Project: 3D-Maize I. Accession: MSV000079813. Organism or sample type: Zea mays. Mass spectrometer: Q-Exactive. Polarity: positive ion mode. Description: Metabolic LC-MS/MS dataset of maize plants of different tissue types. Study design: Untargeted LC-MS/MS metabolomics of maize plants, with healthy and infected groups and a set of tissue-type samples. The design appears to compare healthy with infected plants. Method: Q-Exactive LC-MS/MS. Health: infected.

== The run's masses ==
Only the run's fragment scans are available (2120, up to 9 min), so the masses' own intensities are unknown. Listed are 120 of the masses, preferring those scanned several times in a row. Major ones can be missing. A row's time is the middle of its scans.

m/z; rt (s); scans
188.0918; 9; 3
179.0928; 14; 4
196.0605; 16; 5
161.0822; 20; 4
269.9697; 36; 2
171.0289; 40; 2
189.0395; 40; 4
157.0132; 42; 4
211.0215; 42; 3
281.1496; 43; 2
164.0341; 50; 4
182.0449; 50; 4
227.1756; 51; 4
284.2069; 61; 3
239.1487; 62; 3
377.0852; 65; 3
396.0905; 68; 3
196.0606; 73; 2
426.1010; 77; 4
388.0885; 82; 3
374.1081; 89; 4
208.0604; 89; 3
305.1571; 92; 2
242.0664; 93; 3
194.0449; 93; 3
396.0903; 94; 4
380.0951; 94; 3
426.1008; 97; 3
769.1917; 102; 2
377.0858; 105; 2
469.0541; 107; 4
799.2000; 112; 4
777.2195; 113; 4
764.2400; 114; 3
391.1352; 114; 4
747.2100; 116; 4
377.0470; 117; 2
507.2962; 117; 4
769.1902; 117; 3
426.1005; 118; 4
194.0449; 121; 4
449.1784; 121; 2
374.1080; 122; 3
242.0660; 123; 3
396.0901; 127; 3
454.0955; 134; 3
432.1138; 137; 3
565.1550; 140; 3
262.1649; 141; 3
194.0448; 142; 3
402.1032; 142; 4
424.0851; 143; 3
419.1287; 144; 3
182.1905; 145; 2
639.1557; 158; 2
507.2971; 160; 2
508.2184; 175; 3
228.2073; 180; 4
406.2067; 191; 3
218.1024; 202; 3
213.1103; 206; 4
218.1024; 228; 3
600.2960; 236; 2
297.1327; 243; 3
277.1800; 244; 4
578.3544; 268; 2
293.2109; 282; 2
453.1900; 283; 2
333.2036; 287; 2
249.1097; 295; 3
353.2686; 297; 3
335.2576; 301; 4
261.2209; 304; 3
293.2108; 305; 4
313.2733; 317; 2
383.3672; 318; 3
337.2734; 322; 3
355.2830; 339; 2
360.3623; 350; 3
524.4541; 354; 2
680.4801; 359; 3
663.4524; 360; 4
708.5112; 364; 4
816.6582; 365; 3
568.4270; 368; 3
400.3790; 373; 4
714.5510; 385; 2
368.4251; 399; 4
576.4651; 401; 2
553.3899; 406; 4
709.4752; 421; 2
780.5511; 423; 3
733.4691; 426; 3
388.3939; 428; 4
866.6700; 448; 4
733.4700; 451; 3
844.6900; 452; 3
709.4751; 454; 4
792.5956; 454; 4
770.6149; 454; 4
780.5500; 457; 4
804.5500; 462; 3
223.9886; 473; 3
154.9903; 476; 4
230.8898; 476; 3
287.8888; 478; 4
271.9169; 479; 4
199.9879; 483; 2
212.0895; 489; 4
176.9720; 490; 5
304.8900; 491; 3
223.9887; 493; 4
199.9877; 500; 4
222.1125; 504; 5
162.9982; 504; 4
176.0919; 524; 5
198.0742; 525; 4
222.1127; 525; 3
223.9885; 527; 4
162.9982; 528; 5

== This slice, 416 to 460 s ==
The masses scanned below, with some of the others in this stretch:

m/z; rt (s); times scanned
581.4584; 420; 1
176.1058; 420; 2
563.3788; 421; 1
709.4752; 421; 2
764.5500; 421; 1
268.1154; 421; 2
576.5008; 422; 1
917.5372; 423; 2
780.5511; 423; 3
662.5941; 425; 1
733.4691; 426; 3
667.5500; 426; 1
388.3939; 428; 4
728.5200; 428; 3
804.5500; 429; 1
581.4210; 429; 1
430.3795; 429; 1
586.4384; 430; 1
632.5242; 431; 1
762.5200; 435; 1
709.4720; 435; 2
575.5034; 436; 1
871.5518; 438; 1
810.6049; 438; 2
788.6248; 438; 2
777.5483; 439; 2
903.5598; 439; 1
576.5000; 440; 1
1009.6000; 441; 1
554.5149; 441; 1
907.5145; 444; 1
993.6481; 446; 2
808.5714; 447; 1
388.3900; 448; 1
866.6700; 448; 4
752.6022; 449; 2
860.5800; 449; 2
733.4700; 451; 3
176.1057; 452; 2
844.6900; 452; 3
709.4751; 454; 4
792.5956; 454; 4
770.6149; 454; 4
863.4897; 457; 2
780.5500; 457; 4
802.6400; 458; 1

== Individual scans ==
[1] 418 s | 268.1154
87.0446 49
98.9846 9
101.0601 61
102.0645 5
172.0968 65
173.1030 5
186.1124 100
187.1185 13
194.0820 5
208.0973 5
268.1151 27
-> C11H19NNaO5+; most likely C11H19NO5 as [M+Na]+. No structure assigned. Confidence 0.81. Likely class: Carboxylic acids and derivatives. Another ion of the same compound would help confirm this.
Annotated peaks: 87.0446 = C4H7O2+ (C7H12NNaO3 lost) | 101.0601 = C5H9O2+ (C6H10NNaO3 lost) | 172.0968 = C8H14NO3+ (C3H5NaO2 lost) | 186.1124 = C9H16NO3+ (C2H3NaO2 lost) | 194.0820 = C10H12NO3+ | 208.0973 = C11H14NO3+ | 268.1151 = C11H19NNaO5+ precursor

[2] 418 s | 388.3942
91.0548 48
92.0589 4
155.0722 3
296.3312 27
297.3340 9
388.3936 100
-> Ranked ion formulas (unconfirmed): C27H50N+ 0.78. Assuming C27H50N+: fragments: 296.3312 C20H42N+, 91.0548 C7H7+.

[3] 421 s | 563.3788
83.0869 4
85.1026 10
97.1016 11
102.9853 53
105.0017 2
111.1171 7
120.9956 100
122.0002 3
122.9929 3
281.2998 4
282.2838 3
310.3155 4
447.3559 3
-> Fragments with one fitting formula: 111.1171 C8H15+, 97.1016 C7H13+.

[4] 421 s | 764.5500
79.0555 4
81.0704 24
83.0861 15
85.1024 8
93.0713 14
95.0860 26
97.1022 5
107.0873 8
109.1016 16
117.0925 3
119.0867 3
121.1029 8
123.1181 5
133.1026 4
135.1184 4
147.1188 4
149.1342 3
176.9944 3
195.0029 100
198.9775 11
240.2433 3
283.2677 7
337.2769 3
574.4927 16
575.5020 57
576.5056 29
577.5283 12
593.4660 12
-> Fragments with one fitting formula: 109.1016 C8H13+, 95.0860 C7H11+, 83.0861 C6H11+, 81.0704 C6H9+.

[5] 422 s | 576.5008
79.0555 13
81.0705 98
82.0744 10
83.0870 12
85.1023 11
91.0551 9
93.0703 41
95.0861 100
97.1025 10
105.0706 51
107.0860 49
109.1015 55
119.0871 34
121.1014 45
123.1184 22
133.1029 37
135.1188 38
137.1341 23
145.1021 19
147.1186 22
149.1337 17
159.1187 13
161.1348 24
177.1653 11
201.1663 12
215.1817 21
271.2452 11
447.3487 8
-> C36H66NO4+; most likely C36H62O4 as [M+NH4]+. No structure assigned. A better scan would help confirm this. Confidence 0.89.
Annotated peaks: 81.0705 = C6H9+ | 85.1023 = C6H13+ | 91.0551 = C7H7+ | 93.0703 = C7H9+ | 95.0861 = C7H11+ | 105.0706 = C8H9+ | 107.0860 = C8H11+ | 109.1015 = C8H13+ | 121.1014 = C9H13+ | 145.1021 = C11H13+ | 149.1337 = C11H17+ | 447.3487 = C28H47O4+ (C8H19N lost)
Chance of each structure for C36H62O4 [M+NH4]+: CCCCCC=CCC=CCCCCCCCC(=O)OC(C=CC=CCCCCCCCC(=O)O)CCCCC: 0.12 | CCCCCC=CCC=CCCCCCCCC(=O)OC(CC=CCC=CCCCCCCCC(=O)O)CCC: 0.08 | FAHFA 18:2/18:2, CCCCCC=CCC=CCCCCCCCC(=O)OC(C=CCC=CCCCCC)CCCCCCC(=O)O: 0.05 | not listed: 0.75

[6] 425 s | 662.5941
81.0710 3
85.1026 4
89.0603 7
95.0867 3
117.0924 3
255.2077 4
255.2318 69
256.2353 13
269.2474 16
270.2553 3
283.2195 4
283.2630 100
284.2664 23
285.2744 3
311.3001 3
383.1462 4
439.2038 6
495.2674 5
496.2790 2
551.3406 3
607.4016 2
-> Ranked ion formulas (unconfirmed): C38H80NO7+ 0.42. Fragments with one fitting formula: 89.0603 C4H9O2+.

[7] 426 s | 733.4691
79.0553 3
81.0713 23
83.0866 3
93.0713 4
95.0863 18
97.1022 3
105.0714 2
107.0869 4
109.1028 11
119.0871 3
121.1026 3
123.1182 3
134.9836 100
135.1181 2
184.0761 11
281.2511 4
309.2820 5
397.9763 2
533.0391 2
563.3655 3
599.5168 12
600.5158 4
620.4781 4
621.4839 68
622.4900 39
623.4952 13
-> Tentative composition C40H69NaO8P+. What was isolated is the M+2 isotope of that ion.

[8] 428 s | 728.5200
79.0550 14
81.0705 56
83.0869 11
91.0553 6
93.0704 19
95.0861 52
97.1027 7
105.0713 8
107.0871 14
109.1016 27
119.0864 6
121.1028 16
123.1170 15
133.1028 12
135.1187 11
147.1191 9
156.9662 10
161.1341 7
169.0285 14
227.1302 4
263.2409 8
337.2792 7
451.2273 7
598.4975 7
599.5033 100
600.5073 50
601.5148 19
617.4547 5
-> Likely CCCCCC=CCC=CCCCCCCCC(=O)OCC(COP(=O)(O)OC)OC(=O)CCCCCCCC=CCC=CCCCCC or a close isomer (C40H71O8P, [M+NH4]+). Confidence 0.72.
Annotated peaks: 79.0550 = C6H7+ | 81.0705 = C6H9+ | 91.0553 = C7H7+ | 93.0704 = C7H9+ | 95.0861 = C7H11+ | 109.1016 = C8H13+ | 119.0864 = C9H11+ | 123.1170 = C9H15+ | 598.4975 = C35H69NO4P+ (C5H6O4 lost) | 599.5033 = C39H67O4+ | 617.4547 = C34H66O7P+ (C6H9NO lost)

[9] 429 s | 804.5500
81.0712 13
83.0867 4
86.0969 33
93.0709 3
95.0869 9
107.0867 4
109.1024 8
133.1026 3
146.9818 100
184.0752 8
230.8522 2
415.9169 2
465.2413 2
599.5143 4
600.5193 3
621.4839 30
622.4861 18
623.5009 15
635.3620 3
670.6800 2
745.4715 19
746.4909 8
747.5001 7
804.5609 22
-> Tentatively the lipid PC 36:4 (C44H80NO8P, [M+Na]+). Confidence 0.58.
Annotated peaks: 83.0867 = C6H11+ | 86.0969 = C5H12N+ | 146.9818 = C2H5NaO4P+ | 184.0752 = C12H10NO+ | 804.5609 = C44H80NNaO8P+ precursor

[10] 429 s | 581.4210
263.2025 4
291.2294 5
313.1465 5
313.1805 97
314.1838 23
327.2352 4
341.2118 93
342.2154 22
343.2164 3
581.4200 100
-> Tentative composition C37H57O5+. A better scan would help confirm this. Confidence 0.77.
Annotated peaks: 313.1805 = C20H25O3+ | 341.2118 = C22H29O3+ | 581.4200 = C37H57O5+ precursor

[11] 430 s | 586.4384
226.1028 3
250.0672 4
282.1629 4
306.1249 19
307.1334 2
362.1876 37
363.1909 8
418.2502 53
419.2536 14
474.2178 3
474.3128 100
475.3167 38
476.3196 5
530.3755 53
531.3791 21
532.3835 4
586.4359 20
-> C36H61NO3P+; most likely C36H60NO3P as [M+H]+. No structure assigned. Confidence 0.83. Likely class: Benzene and substituted derivatives.
Annotated peaks: 306.1249 = C16H21NO3P+ | 362.1876 = C20H29NO3P+ | 418.2502 = C24H37NO3P+ (C12H24 lost) | 474.3128 = C28H45NO3P+ (C8H16 lost) | 530.3755 = C32H53NO3P+ (C4H8 lost) | 586.4359 = C36H61NO3P+ precursor
Chance of each structure for C36H60NO3P [M+H]+: CCCCN(CCCC)P(=O)(Oc1ccc(C(C)(C)C)cc1C(C)(C)C)Oc1ccc(C(C)(C)C)cc1C(C)(C)C (in silico): 0.11 | CC(C)(C)c1cc(C(C)(C)C)c(OP(N)(=O)Oc2c(C(C)(C)C)cc(C(C)(C)C)cc2C(C)(C)C)c(C(C)(C)C)c1 (in silico): 0.03 | not listed: 0.86

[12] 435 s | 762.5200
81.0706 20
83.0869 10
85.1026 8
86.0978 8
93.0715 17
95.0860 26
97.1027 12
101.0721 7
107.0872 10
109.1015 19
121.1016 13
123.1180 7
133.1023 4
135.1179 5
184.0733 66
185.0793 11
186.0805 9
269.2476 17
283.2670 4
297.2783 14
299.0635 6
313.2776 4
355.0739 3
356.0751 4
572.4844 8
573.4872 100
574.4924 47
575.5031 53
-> Fragments with one fitting formula: 121.1016 C9H13+, 109.1015 C8H13+, 95.0860 C7H11+, 81.0706 C6H9+.

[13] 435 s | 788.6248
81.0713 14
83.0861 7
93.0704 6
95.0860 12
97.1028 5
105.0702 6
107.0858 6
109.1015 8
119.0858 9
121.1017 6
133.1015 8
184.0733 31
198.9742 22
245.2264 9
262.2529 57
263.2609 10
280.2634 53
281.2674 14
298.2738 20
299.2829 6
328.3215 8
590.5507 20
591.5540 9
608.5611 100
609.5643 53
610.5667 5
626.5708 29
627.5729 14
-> Mass differences fit C6H12O6 to 608.5611. Fragments with one fitting formula: 133.1015 C10H13+, 121.1017 C9H13+, 119.0858 C9H11+, 109.1015 C8H13+, 107.0858 C8H11+, 105.0702 C8H9+, 95.0860 C7H11+, 93.0704 C7H9+, 83.0861 C6H11+.

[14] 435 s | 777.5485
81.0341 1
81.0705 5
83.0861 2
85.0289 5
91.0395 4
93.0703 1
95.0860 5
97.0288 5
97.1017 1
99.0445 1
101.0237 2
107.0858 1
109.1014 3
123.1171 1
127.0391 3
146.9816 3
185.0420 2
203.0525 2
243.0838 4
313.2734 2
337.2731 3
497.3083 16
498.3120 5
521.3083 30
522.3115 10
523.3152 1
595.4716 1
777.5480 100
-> Tentative composition C43H78NaO10+. Confidence 0.55.
Annotated peaks: 81.0341 = C5H5O+ | 81.0705 = C6H9+ | 83.0861 = C6H11+ | 85.0289 = C4H5O2+ | 91.0395 = C3H7O3+ | 93.0703 = C7H9+ | 95.0860 = C7H11+ | 97.0288 = C5H5O2+ | 101.0237 = C4H5O3+ | 109.1014 = C8H13+ | 123.1171 = C9H15+ | 127.0391 = C6H7O3+ | 185.0420 = C6H10NaO5+ | 203.0525 = C6H12NaO6+ | 243.0838 = C9H16NaO6+ | 313.2734 = C19H37O3+ | 337.2731 = C19H38NaO3+ | 497.3083 = C25H46NaO8+ | 521.3083 = C27H46NaO8+ | 595.4716 = C37H64NaO4+ (C6H14O6 lost) | 777.5480 = C43H78NaO10+ precursor

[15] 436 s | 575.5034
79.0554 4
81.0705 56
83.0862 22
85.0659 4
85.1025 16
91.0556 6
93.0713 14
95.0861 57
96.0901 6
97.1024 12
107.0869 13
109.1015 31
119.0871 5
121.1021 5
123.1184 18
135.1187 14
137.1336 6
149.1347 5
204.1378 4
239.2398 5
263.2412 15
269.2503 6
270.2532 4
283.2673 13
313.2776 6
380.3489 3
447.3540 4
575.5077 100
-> Tentative composition C37H67O4+. This spectrum alone may not be enough to confirm it. Confidence 0.76.
Annotated peaks: 79.0554 = C6H7+ | 81.0705 = C6H9+ | 83.0862 = C6H11+ | 85.0659 = C5H9O+ | 95.0861 = C7H11+ | 97.1024 = C7H13+ | 109.1015 = C8H13+ | 121.1021 = C9H13+ | 137.1336 = C10H17+ | 575.5077 = C37H67O4+ precursor

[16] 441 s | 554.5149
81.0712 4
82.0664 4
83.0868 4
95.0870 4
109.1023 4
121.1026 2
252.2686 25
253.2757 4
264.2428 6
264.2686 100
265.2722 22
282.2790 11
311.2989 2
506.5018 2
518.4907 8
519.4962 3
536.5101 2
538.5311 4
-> Tentatively the lipid Cer 34:1;O3 (C34H67NO4, [M+H]+). A better scan would help confirm this. Confidence 0.66.
Annotated peaks: 109.1023 = C8H13+ | 252.2686 = C17H34N+ | 264.2686 = C18H34N+ | 282.2790 = C18H36NO+

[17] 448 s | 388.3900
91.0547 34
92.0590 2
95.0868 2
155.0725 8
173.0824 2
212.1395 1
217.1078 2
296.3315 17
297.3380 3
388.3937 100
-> Ranked ion formulas (unconfirmed): C22H50N3O2+ 0.11. Fragments with one fitting formula: 173.0824 C9H9N4+, 91.0547 C7H7+. Often a marker: 91.0547 (benzyl or tropylium); isomers are possible.

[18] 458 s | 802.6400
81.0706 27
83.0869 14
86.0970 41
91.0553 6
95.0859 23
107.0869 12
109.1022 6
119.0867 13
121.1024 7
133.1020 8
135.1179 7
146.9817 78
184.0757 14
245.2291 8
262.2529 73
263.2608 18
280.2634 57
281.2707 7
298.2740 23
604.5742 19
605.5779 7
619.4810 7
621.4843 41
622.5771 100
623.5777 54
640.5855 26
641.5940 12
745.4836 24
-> Mass differences fit C6H12O6 to 622.5771. Fragments with one fitting formula: 133.1020 C10H13+, 95.0859 C7H11+, 86.0970 C5H12N+, 81.0706 C6H9+.

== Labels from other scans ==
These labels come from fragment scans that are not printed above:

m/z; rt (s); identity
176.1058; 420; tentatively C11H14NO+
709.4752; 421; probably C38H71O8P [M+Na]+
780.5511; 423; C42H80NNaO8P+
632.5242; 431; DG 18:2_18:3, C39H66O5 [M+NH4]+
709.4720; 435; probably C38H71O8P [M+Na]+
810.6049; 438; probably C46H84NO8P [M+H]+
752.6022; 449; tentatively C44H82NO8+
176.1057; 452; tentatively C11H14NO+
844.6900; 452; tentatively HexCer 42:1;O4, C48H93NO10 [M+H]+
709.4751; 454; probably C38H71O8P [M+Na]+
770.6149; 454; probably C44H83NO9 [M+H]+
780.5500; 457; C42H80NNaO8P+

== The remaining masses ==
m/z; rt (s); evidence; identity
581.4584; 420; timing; probably [M+Na]+ of the molecule that gives 576.5008 (C36H62O4)
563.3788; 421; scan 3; no label
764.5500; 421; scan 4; no label
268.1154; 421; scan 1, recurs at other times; probably C11H19NO5 [M+Na]+ (perhaps background, or a peak's tail)
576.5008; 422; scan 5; probably C36H62O4 [M+NH4]+
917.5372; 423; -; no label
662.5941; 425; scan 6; no label
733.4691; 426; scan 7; perhaps an isotope peak of C40H69NaO8P+
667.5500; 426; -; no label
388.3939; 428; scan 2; no label
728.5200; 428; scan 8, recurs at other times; likely CCCCCC=CCC=CCCCCCCCC(=O)OCC(COP(=O)(O)OC)OC(=O)CCCCCCCC=CCC=CCCCCC or an isomer, C40H71O8P [M+NH4]+ (perhaps background, or a peak's tail)
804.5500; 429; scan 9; tentatively PC 36:4, C44H80NO8P [M+Na]+
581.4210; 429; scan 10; tentatively C37H57O5+
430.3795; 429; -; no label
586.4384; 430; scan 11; probably C36H60NO3P [M+H]+
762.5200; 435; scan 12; no label
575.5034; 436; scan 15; tentatively C37H67O4+
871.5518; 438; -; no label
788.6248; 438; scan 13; no label
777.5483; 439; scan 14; tentatively C43H78NaO10+
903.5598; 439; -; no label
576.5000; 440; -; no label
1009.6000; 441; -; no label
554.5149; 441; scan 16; tentatively Cer 34:1;O3, C34H67NO4 [M+H]+
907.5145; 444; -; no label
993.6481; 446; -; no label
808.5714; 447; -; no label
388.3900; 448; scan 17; no label
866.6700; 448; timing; probably [M+Na]+ of the molecule that gives 844.6900 (tentatively HexCer 42:1;O4)
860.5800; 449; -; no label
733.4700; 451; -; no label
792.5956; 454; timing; probably [M+Na]+ of the molecule that gives 770.6149 (C44H83NO9)
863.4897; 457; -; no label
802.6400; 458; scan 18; no label

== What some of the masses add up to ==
- At 422 s, 2 masses probably come from one molecule, C36H62O4: 576.5008 [M+NH4]+ and 581.4584 [M+Na]+.
- At 452 s, 2 masses probably come from one molecule, tentatively HexCer 42:1;O4 (C48H93NO10): 844.6900 [M+H]+ and 866.6700 [M+Na]+.
- At 454 s, 2 masses probably come from one molecule, C44H83NO9: 770.6149 [M+H]+ and 792.5956 [M+Na]+.